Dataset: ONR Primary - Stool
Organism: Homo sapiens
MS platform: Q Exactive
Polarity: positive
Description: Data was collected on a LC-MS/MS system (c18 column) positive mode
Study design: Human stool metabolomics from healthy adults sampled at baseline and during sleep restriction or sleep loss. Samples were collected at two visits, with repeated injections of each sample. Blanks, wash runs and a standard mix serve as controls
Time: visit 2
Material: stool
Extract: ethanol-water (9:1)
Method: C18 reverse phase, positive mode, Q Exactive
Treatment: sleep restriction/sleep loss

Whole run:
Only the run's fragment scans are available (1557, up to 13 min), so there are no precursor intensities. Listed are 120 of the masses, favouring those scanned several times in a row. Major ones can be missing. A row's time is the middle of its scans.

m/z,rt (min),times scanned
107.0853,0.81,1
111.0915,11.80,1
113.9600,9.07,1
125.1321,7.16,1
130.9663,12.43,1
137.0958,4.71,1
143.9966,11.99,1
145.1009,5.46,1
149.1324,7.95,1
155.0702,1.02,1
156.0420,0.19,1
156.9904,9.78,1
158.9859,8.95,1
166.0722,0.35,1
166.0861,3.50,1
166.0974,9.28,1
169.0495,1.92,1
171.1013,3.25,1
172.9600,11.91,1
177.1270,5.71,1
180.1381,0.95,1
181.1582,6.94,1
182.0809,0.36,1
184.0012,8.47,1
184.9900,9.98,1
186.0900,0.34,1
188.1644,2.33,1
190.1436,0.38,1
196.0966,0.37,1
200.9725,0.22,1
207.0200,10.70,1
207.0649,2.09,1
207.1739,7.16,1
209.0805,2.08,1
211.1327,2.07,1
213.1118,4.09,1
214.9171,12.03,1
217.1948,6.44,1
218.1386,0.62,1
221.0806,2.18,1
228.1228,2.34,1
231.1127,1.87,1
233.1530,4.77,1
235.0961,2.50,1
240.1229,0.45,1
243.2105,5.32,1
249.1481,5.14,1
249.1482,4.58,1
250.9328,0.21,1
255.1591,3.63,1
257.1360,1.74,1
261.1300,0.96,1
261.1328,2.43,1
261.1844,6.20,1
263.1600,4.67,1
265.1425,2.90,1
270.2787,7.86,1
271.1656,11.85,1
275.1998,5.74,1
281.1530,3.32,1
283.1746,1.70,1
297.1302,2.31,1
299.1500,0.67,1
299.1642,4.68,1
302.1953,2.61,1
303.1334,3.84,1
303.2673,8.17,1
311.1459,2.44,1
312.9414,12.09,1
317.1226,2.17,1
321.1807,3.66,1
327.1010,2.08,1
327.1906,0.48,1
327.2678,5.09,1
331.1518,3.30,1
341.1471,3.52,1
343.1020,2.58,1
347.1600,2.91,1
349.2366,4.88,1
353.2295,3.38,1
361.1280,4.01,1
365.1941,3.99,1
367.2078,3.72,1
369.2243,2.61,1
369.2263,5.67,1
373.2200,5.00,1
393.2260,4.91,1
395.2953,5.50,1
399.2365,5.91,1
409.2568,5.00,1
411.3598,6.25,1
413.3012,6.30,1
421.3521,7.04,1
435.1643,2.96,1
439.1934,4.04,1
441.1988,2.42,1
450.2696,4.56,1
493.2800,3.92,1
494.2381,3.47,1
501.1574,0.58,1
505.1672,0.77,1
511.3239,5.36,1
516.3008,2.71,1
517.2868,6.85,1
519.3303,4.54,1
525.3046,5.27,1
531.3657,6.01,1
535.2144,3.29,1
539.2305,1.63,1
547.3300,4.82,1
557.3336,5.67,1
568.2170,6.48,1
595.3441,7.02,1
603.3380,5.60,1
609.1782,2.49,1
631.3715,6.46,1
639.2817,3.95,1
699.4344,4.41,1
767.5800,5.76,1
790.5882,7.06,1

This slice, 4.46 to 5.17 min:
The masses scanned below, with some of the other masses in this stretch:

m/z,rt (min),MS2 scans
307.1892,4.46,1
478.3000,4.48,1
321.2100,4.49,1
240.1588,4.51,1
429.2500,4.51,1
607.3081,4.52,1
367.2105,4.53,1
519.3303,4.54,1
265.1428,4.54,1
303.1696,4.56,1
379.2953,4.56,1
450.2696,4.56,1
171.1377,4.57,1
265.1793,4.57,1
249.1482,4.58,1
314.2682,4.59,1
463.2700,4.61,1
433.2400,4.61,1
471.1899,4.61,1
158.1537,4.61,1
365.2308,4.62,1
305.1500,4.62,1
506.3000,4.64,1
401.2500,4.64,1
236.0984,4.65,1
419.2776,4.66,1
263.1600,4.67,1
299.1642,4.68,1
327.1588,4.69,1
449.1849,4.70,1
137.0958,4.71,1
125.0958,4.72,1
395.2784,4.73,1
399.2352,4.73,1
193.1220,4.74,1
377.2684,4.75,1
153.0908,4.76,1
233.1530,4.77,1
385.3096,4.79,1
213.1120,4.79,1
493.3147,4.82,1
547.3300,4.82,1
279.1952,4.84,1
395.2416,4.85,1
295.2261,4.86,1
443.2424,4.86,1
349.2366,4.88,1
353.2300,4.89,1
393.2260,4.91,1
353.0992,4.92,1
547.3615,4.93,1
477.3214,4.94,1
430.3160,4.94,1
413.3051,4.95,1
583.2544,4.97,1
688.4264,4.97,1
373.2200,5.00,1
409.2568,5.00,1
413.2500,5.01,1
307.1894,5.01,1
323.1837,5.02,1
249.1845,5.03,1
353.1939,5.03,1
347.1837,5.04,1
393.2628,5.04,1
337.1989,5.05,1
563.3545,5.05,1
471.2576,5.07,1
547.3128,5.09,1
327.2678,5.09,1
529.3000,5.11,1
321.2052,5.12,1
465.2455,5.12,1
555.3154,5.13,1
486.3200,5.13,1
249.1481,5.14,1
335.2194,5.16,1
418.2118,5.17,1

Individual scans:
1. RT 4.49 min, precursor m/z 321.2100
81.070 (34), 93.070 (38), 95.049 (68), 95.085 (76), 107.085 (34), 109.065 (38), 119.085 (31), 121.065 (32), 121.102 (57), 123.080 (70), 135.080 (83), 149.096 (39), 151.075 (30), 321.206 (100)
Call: Candidate ion formulas, none certain: C16H33O4S+, score 0.25. Fragments with one fitting formula: 121.102 C9H13+, 121.065 C8H9O+, 119.085 C9H11+, 109.065 C7H9O+, 107.085 C8H11+, 95.085 C7H11+, 95.049 C6H7O+, 93.070 C7H9+, 81.070 C6H9+.

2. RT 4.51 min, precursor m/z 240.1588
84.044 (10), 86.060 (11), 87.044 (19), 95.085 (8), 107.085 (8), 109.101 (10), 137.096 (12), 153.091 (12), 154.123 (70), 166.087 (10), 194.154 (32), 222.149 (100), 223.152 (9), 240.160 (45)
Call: Likely formula C13H21NO3 ([M+H]+, ion C13H22NO3+). (p = 0.80).
Assigned peaks: 84.044 C4H6NO+ loss of C9H16O2; 86.060 C4H8NO+ loss of C9H14O2; 87.044 C4H7O2+ loss of C9H15NO; 95.085 C7H11+ loss of C6H11NO3; 107.085 C8H11+ loss of C5H11NO3; 109.101 C8H13+ loss of C5H9NO3; 137.096 C9H13O+ loss of C4H9NO2; 153.091 C9H13O2+ loss of C4H9NO; 154.123 C9H16NO+ loss of C4H6O2; 166.087 C9H12NO2+ loss of C4H10O; 194.154 C12H20NO+ loss of CH2O2; 222.149 C13H20NO2+ loss of H2O; 240.160 precursor

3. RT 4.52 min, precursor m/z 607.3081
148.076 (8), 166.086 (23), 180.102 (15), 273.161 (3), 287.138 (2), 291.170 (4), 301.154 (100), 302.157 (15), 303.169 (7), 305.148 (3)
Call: The ion is C33H43N4O7+. (p = 0.97). Likely class: Tetrapyrroles and derivatives.
Assigned peaks: 148.076 C9H10NO+; 166.086 C9H12NO2+; 180.102 C10H14NO2+; 301.154 C17H21N2O3+; 303.169 C17H23N2O3+

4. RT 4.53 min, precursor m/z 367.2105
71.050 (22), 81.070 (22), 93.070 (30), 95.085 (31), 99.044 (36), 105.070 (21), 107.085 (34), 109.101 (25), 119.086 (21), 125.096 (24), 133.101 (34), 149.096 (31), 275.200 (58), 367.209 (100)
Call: The ion is C20H31O6+. This ion alone may not settle the call. (p = 0.97).
Assigned peaks: 71.050 C4H7O+; 81.070 C6H9+; 93.070 C7H9+; 95.085 C7H11+; 99.044 C5H7O2+; 105.070 C8H9+; 107.085 C8H11+; 109.101 C8H13+; 119.086 C9H11+; 125.096 C8H13O+; 133.101 C10H13+; 149.096 C10H13O+; 275.200 C18H27O2+ loss of C2H4O4; 367.209 precursor

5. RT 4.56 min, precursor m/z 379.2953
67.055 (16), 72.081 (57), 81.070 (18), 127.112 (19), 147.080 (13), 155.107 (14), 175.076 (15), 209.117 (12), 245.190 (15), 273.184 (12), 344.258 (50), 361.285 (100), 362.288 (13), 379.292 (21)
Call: Likely formula C22H38N2O3 ([M+H]+, ion C22H39N2O3+). (p = 0.87).
Assigned peaks: 67.055 C5H7+; 72.081 C4H10N+; 81.070 C6H9+; 127.112 C8H15O+; 147.080 C10H11O+; 155.107 C9H15O2+; 175.076 C11H11O2+; 209.117 C12H17O3+ loss of C10H22N2; 245.190 C17H25O+ loss of C5H14N2O2; 344.258 C22H34NO2+ loss of H2O + NH3; 361.285 C22H37N2O2+ loss of H2O; 379.292 precursor

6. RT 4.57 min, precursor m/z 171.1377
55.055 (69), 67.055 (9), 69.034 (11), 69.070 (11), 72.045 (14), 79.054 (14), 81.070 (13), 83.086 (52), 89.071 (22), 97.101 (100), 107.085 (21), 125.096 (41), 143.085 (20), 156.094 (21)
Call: The ion is C10H19O2+. (p = 1.00).
Assigned peaks: 55.055 C4H7+ loss of C6H12O2; 67.055 C5H7+ loss of C5H12O2; 69.034 C4H5O+ loss of C6H14O; 69.070 C5H9+ loss of C5H10O2; 79.054 C6H7+; 81.070 C6H9+ loss of C4H10O2; 83.086 C6H11+ loss of C4H8O2; 97.101 C7H13+ loss of C3H6O2; 107.085 C8H11+; 125.096 C8H13O+ loss of C2H6O

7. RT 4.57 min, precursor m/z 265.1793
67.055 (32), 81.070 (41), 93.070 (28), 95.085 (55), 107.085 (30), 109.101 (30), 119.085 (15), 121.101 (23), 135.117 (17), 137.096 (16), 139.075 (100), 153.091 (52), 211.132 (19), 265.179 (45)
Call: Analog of 4,4a-Dimethyl-6-prop-1-en-2-yl-1,3,4,5,6,7-hexahydronaphthalen-2-one (C=C(C)C1CC=C2CC(=O)CC(C)C2(C)C1); mass difference +46.0055, +CH2O2. 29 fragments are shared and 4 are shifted. Formula C16H24O3, [M+H]+. Treat the relationship as a lead only.
Assigned peaks: 67.055 C5H7+ loss of C11H18O3; 81.070 C6H9+ loss of C10H16O3; 93.070 C7H9+ loss of C9H16O3; 95.085 C7H11+ loss of C9H14O3; 107.085 C8H11+ loss of C8H14O3; 109.101 C8H13+ loss of C8H12O3; 119.085 C9H11+ loss of C7H14O3; 121.101 C9H13+ loss of C7H12O3; 135.117 C10H15+ loss of C6H10O3; 137.096 C9H13O+ loss of C7H12O2; 139.075 C8H11O2+ loss of C8H14O; 153.091 C9H13O2+ loss of C7H12O; 265.179 precursor

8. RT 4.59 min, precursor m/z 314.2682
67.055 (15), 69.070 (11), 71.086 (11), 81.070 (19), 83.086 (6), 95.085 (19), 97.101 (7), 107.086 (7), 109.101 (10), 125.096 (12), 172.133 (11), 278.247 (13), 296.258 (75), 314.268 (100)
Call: The ion is C18H36NO3+. (p = 0.99).
Assigned peaks: 67.055 C5H7+; 69.070 C5H9+; 71.086 C5H11+; 81.070 C6H9+; 83.086 C6H11+; 95.085 C7H11+; 97.101 C7H13+; 107.086 C8H11+; 109.101 C8H13+; 125.096 C8H13O+ loss of C10H23NO2; 172.133 C9H18NO2+ loss of C9H18O; 278.247 C18H32NO+ loss of 2 H2O; 296.258 C18H34NO2+ loss of H2O; 314.268 precursor

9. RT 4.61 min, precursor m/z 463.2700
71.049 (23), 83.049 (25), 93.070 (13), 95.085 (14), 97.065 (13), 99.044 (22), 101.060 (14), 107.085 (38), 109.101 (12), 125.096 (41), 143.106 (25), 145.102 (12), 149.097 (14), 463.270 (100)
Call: Candidate ion formulas, none certain: C27H35N4O3+, score 0.46; C26H39O7+, score 0.12. Fragments with one fitting formula: 149.097 C10H13O+, 145.102 C11H13+, 143.106 C8H15O2+, 125.096 C8H13O+, 109.101 C8H13+, 107.085 C8H11+, 101.060 C5H9O2+, 99.044 C5H7O2+, 97.065 C6H9O+, 95.085 C7H11+, 93.070 C7H9+, 83.049 C5H7O+, 71.049 C4H7O+.

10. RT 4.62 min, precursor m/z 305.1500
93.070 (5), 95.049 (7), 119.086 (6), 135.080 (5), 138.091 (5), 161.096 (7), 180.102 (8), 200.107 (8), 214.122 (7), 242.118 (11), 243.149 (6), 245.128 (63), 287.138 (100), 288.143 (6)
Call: Likely formula C16H20N2O4 ([M+H]+, ion C16H21N2O4+). (p = 0.95). Likely class: Pyrrolines.
Chance of each structure for C16H20N2O4 [M+H]+: CCC1=C(C=C2NC(=O)C(CCC(=O)O)=C2C)NC(=O)C1C, p=0.09; CCC1C(=O)NC(C=C2NC(=O)C(CCC(=O)O)=C2C)=C1C, p=0.09; something else, p=0.82
Assigned peaks: 93.070 C7H9+; 95.049 C6H7O+; 119.086 C9H11+ loss of C7H10N2O4; 135.080 C9H11O+ loss of C7H10N2O3; 138.091 C8H12NO+ loss of C8H9NO3; 161.096 C11H13O+ loss of C5H8N2O3; 180.102 C10H14NO2+ loss of C6H7NO2; 200.107 C13H14NO+ loss of C3H7NO3; 214.122 C14H16NO+ loss of C2H5NO3; 242.118 C15H16NO2+ loss of CH5NO2; 243.149 C15H19N2O+ loss of CH2O3; 245.128 C14H17N2O2+ loss of C2H4O2; 287.138 C16H19N2O3+ loss of H2O

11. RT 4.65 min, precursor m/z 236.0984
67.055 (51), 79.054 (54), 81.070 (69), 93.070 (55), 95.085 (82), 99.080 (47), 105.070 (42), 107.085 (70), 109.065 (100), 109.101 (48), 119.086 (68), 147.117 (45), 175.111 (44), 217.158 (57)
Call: Fragments with one fitting formula: 99.080 C6H11O+.

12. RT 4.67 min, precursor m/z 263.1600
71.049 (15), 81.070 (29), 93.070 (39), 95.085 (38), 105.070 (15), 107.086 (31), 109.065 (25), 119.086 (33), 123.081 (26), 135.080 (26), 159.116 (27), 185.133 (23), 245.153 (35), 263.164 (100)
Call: Fragments with one fitting formula: 123.081 C8H11O+, 109.065 C7H9O+, 107.086 C8H11+, 95.085 C7H11+, 93.070 C7H9+, 81.070 C6H9+, 71.049 C4H7O+.

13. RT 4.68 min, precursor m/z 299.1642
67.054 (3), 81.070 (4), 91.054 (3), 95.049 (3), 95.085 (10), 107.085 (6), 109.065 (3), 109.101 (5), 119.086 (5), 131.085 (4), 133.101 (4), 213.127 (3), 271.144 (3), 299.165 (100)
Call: Best ion formula, uncertain: C19H23O3+. (p = 0.89).
Assigned peaks: 67.054 C5H7+; 81.070 C6H9+; 91.054 C7H7+; 95.049 C6H7O+; 95.085 C7H11+; 107.085 C8H11+ loss of C11H12O3; 109.065 C7H9O+ loss of C12H14O2; 109.101 C8H13+ loss of C11H10O3; 119.086 C9H11+ loss of C10H12O3; 131.085 C10H11+ loss of C9H12O3; 133.101 C10H13+ loss of C9H10O3; 213.127 C15H17O+ loss of C4H6O2; 299.165 precursor

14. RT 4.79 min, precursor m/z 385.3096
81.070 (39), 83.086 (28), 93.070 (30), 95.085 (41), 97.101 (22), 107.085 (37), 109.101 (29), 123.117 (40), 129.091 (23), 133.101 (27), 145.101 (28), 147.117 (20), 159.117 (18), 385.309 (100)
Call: The ion is C26H41O2+. (p = 1.00). Likely class: Steroids and steroid derivatives.
Assigned peaks: 81.070 C6H9+; 83.086 C6H11+; 93.070 C7H9+; 95.085 C7H11+; 97.101 C7H13+; 107.085 C8H11+; 109.101 C8H13+; 123.117 C9H15+; 129.091 C7H13O2+; 133.101 C10H13+; 145.101 C11H13+; 147.117 C11H15+; 159.117 C12H15+; 385.309 precursor

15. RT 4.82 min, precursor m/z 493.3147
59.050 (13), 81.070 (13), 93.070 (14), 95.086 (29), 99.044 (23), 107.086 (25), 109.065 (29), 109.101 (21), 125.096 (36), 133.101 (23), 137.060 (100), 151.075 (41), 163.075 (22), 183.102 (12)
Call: Best ion formula, uncertain: C28H45O7+. (p = 0.63).
Assigned peaks: 59.050 C3H7O+; 81.070 C6H9+; 93.070 C7H9+; 95.086 C7H11+; 99.044 C5H7O2+; 107.086 C8H11+; 109.065 C7H9O+; 109.101 C8H13+; 125.096 C8H13O+; 133.101 C10H13+; 137.060 C8H9O2+; 151.075 C9H11O2+; 163.075 C10H11O2+; 183.102 C10H15O3+

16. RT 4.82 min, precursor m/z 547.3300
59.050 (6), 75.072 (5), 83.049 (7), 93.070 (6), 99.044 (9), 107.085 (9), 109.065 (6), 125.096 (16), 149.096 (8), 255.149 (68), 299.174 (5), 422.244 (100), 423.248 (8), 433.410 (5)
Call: Best ion formula, uncertain: C24H51O13+. This scan alone may not settle the call. Much of the strong signal is not assigned to this ion.

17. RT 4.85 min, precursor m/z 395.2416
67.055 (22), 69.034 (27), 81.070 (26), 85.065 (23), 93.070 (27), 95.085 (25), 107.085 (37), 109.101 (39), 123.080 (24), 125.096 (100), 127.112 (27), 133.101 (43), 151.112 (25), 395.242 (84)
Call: Best ion formula, uncertain: C22H35O6+. This ion alone may not settle the call. (p = 0.88).
Assigned peaks: 67.055 C5H7+; 69.034 C4H5O+; 81.070 C6H9+; 85.065 C5H9O+; 93.070 C7H9+; 95.085 C7H11+; 107.085 C8H11+; 109.101 C8H13+; 123.080 C8H11O+; 125.096 C8H13O+; 127.112 C8H15O+; 133.101 C10H13+; 151.112 C10H15O+; 395.242 precursor

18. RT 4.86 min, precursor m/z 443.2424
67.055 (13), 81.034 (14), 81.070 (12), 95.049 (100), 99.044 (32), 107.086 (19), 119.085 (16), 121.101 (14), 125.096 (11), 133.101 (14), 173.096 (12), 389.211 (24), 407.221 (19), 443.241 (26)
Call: The ion is C26H35O6+. (p = 1.00).
Assigned peaks: 67.055 C5H7+; 81.034 C5H5O+; 81.070 C6H9+; 95.049 C6H7O+; 99.044 C5H7O2+; 107.086 C8H11+; 119.085 C9H11+; 121.101 C9H13+; 125.096 C8H13O+; 133.101 C10H13+; 173.096 C12H13O+; 389.211 C26H29O3+ loss of 3 H2O; 407.221 C26H31O4+ loss of 2 H2O; 443.241 precursor

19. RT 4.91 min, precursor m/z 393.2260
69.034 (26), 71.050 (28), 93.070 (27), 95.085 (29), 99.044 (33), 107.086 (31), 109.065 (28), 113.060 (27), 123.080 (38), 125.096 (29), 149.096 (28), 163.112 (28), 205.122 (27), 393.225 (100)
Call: The ion is C22H33O6+. (p = 0.98).
Assigned peaks: 69.034 C4H5O+; 71.050 C4H7O+; 93.070 C7H9+; 95.085 C7H11+; 99.044 C5H7O2+; 107.086 C8H11+; 109.065 C7H9O+; 113.060 C6H9O2+; 123.080 C8H11O+; 125.096 C8H13O+; 149.096 C10H13O+; 163.112 C11H15O+; 205.122 C13H17O2+ loss of C9H16O4; 393.225 precursor

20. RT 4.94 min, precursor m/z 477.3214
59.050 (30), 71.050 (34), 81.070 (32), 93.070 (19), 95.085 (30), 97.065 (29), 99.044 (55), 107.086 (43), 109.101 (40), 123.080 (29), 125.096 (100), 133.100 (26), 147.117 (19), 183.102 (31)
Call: The ion is C28H45O6+. (p = 0.95).
Assigned peaks: 59.050 C3H7O+; 71.050 C4H7O+; 81.070 C6H9+; 93.070 C7H9+; 95.085 C7H11+; 97.065 C6H9O+; 99.044 C5H7O2+; 107.086 C8H11+; 109.101 C8H13+; 123.080 C8H11O+; 125.096 C8H13O+; 133.100 C10H13+; 147.117 C11H15+; 183.102 C10H15O3+

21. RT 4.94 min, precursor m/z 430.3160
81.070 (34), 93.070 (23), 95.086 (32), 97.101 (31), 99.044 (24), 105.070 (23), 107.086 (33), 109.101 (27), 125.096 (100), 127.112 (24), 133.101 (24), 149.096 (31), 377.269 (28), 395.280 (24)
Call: Likely formula C23H40O6 ([M+NH4]+, ion C23H44NO6+). (p = 0.94).
Assigned peaks: 81.070 C6H9+; 93.070 C7H9+; 95.086 C7H11+; 97.101 C7H13+; 99.044 C5H7O2+; 105.070 C8H9+; 107.086 C8H11+; 109.101 C8H13+; 125.096 C8H13O+; 127.112 C8H15O+; 133.101 C10H13+; 149.096 C10H13O+; 377.269 C23H37O4+ loss of 2 H2O + NH3; 395.280 C23H39O5+ loss of H2O + NH3

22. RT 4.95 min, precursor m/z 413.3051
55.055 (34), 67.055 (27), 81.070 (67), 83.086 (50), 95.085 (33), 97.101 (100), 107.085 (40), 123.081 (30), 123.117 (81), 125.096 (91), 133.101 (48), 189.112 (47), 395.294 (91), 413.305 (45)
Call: The ion is C27H41O3+. (p = 0.98).
Assigned peaks: 55.055 C4H7+; 67.055 C5H7+; 81.070 C6H9+; 83.086 C6H11+; 95.085 C7H11+; 97.101 C7H13+; 107.085 C8H11+; 123.081 C8H11O+; 123.117 C9H15+; 125.096 C8H13O+; 133.101 C10H13+; 395.294 C27H39O2+ loss of H2O; 413.305 precursor

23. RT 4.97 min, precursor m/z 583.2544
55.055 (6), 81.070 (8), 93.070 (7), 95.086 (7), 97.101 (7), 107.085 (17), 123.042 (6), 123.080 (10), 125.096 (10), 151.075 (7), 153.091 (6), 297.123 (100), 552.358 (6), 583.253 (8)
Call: Best ion formula, uncertain: C33H35N4O6+. (p = 0.79).
Assigned peaks: 55.055 C4H7+; 81.070 C6H9+; 93.070 C7H9+; 95.086 C7H11+; 97.101 C7H13+; 107.085 C8H11+; 123.080 C8H11O+; 125.096 C8H13O+; 151.075 C9H11O2+; 153.091 C9H13O2+; 297.123 C17H17N2O3+; 583.253 precursor

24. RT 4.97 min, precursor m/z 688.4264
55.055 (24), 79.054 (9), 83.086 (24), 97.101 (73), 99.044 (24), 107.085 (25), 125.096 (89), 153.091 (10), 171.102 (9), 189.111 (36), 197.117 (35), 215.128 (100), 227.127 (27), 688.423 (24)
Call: Fragments with one fitting formula: 171.102 C9H15O3+, 153.091 C9H13O2+, 125.096 C8H13O+, 107.085 C8H11+, 99.044 C5H7O2+, 97.101 C7H13+, 83.086 C6H11+, 79.054 C6H7+, 55.055 C4H7+.

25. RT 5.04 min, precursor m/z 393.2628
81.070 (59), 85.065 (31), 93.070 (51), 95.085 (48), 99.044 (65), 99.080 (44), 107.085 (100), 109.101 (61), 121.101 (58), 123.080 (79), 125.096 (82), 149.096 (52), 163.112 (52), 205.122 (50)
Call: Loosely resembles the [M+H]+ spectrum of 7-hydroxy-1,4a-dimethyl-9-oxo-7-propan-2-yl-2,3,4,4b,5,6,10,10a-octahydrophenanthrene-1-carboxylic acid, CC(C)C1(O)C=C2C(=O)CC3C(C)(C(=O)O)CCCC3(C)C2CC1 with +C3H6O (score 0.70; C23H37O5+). Candidate ion formulas, none certain: C23H37O5+, score 0.90. If C23H37O5+: assigned product ions: 205.122 C13H17O2+, 163.112 C11H15O+, 149.096 C10H13O+, 125.096 C8H13O+, 123.080 C8H11O+, 121.101 C9H13+, 109.101 C8H13+, 107.085 C8H11+, 99.080 C6H11O+, 99.044 C5H7O2+, 95.085 C7H11+, 93.070 C7H9+, 85.065 C5H9O+, 81.070 C6H9+.

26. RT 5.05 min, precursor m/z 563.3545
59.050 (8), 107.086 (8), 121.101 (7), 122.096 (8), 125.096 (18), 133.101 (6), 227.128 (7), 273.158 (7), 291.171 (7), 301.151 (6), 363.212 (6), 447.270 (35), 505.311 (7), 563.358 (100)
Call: Best ion formula, uncertain: C32H51O8+. This scan alone may not settle the call.

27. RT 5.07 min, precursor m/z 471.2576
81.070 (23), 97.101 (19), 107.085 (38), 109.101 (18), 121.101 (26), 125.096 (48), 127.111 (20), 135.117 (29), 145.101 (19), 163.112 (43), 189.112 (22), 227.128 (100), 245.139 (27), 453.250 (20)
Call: Best ion formula, uncertain: C24H39O9+. (p = 0.89).
Assigned peaks: 81.070 C6H9+; 97.101 C7H13+; 107.085 C8H11+; 109.101 C8H13+; 121.101 C9H13+; 125.096 C8H13O+; 127.111 C8H15O+; 135.117 C10H15+; 145.101 C11H13+; 163.112 C11H15O+; 189.112 C9H17O4+; 227.128 C12H19O4+; 245.139 C12H21O5+; 453.250 C24H37O8+ loss of H2O

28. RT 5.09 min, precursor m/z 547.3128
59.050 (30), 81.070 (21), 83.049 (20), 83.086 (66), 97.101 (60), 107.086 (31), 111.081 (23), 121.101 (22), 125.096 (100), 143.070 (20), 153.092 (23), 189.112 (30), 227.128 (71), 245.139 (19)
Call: Best ion formula, uncertain: C27H47O11+. This scan alone may not settle the call. (p = 0.62).
Assigned peaks: 59.050 C3H7O+; 81.070 C6H9+; 83.049 C5H7O+; 83.086 C6H11+; 97.101 C7H13+; 107.086 C8H11+; 111.081 C7H11O+; 121.101 C9H13+; 125.096 C8H13O+; 143.070 C7H11O3+; 153.092 C9H13O2+; 189.112 C9H17O4+; 227.128 C12H19O4+; 245.139 C12H21O5+

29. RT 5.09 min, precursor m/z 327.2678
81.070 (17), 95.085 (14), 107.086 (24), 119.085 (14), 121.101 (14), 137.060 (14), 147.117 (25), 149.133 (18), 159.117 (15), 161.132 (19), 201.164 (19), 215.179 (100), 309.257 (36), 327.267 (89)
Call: The ion is C23H35O+. (p = 1.00). Likely class: Steroids and steroid derivatives.
Chance of each structure for C23H34O [M+H]+: C=C1C=CCC23CCC4C(CCC5CC(O)CCC54C)C2CCC13, p=0.07; C#CC(C)C1CCC2C3CC=C4CC(O)CCC4(C)C3CCC12C, p=0.06; CC1CC(O)CC2CCC3=C4CCC5CCCCC5C4=CCC3C12, p=0.03; something else, p=0.84
Assigned peaks: 81.070 C6H9+; 95.085 C7H11+; 107.086 C8H11+; 119.085 C9H11+; 121.101 C9H13+; 147.117 C11H15+ loss of C12H20O; 149.133 C11H17+ loss of C12H18O; 159.117 C12H15+ loss of C11H20O; 161.132 C12H17+ loss of C11H18O; 201.164 C15H21+ loss of C8H14O; 215.179 C16H23+ loss of C7H12O; 309.257 C23H33+ loss of H2O; 327.267 precursor

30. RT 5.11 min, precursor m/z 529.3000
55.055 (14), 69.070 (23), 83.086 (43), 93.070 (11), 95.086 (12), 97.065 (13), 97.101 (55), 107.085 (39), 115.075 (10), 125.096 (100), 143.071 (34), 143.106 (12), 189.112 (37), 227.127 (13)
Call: Best ion formula, uncertain: C27H45O10+. This ion alone may not settle the call. (p = 0.70).
Assigned peaks: 55.055 C4H7+; 69.070 C5H9+; 83.086 C6H11+; 93.070 C7H9+; 95.086 C7H11+; 97.065 C6H9O+; 97.101 C7H13+; 107.085 C8H11+; 115.075 C6H11O2+; 125.096 C8H13O+; 143.071 C7H11O3+; 143.106 C8H15O2+; 189.112 C9H17O4+; 227.127 C12H19O4+

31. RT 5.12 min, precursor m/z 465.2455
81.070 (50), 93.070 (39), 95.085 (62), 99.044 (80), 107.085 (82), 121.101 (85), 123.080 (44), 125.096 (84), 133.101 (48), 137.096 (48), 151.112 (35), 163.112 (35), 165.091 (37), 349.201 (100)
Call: Best ion formula, uncertain: C23H38NaO8+. This scan alone may not settle the call. (p = 0.68).
Assigned peaks: 81.070 C6H9+; 93.070 C7H9+; 95.085 C7H11+; 99.044 C5H7O2+; 107.085 C8H11+; 121.101 C9H13+; 123.080 C8H11O+; 125.096 C8H13O+; 133.101 C10H13+; 137.096 C9H13O+; 151.112 C10H15O+; 163.112 C11H15O+; 165.091 C10H13O2+; 349.201 C20H29O5+

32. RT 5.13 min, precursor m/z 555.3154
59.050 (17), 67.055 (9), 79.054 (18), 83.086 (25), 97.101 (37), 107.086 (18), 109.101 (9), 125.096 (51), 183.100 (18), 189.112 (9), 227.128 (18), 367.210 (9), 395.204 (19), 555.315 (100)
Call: Fragments with one fitting formula: 125.096 C8H13O+, 109.101 C8H13+, 107.086 C8H11+, 97.101 C7H13+, 83.086 C6H11+, 79.054 C6H7+, 67.055 C5H7+, 59.050 C3H7O+.

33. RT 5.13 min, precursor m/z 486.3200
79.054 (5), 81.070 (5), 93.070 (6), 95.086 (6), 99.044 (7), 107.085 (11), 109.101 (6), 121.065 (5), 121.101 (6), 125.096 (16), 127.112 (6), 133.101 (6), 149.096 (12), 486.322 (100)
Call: The ion is C29H44NO5+. (p = 0.96).
Assigned peaks: 79.054 C6H7+; 81.070 C6H9+; 93.070 C7H9+; 95.086 C7H11+; 99.044 C5H7O2+; 107.085 C8H11+; 109.101 C8H13+; 121.065 C8H9O+; 121.101 C9H13+; 125.096 C8H13O+; 127.112 C8H15O+; 133.101 C10H13+; 149.096 C10H13O+; 486.322 precursor

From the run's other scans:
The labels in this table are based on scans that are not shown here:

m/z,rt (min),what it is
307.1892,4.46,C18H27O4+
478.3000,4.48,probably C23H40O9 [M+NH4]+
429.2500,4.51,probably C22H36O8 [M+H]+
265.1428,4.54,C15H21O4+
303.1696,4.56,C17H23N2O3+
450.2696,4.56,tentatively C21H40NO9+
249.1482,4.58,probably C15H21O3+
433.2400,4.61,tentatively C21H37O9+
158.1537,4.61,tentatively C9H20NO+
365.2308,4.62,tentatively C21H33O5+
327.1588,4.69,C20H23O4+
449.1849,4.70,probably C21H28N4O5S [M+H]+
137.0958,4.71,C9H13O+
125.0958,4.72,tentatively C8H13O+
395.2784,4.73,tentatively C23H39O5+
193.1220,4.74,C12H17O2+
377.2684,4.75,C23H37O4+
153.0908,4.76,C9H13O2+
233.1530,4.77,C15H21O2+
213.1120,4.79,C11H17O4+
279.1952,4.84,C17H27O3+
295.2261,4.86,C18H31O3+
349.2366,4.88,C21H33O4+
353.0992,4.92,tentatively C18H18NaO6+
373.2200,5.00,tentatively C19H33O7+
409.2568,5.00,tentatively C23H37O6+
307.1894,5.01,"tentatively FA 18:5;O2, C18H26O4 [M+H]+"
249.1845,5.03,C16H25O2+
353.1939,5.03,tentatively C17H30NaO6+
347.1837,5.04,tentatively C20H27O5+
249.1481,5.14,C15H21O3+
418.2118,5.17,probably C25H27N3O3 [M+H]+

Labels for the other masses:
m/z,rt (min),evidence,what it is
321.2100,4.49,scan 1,no label
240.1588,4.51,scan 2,probably C13H21NO3 [M+H]+
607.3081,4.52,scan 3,C33H43N4O7+
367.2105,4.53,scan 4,probably C20H31O6+
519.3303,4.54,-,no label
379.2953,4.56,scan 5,probably C22H38N2O3 [M+H]+
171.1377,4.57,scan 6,C10H19O2+
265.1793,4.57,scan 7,probably C16H24O3 [M+H]+
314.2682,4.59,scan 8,C18H36NO3+
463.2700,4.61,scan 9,no label
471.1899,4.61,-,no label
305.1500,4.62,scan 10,probably C16H20N2O4 [M+H]+
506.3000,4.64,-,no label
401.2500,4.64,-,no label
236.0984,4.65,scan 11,no label
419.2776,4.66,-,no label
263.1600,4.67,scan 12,no label
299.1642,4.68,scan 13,tentatively C19H23O3+
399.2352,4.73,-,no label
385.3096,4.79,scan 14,C26H41O2+
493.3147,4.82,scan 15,tentatively C28H45O7+
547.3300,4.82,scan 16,tentatively C24H51O13+ (the spectrum may be mixed)
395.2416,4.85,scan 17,tentatively C22H35O6+
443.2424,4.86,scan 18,C26H35O6+
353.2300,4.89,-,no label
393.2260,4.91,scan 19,C22H33O6+
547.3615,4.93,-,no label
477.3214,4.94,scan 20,C28H45O6+
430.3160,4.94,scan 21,probably C23H40O6 [M+NH4]+
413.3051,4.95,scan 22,C27H41O3+
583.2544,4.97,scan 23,tentatively C33H35N4O6+
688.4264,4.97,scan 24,no label
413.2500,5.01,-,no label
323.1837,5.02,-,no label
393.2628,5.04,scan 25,no label
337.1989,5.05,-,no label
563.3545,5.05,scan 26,tentatively C32H51O8+
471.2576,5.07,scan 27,tentatively C24H39O9+
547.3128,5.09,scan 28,tentatively C27H47O11+
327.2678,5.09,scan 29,C23H35O+
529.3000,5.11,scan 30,tentatively C27H45O10+
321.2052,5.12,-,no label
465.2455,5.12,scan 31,tentatively C23H38NaO8+
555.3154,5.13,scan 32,no label
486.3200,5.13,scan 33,C29H44NO5+
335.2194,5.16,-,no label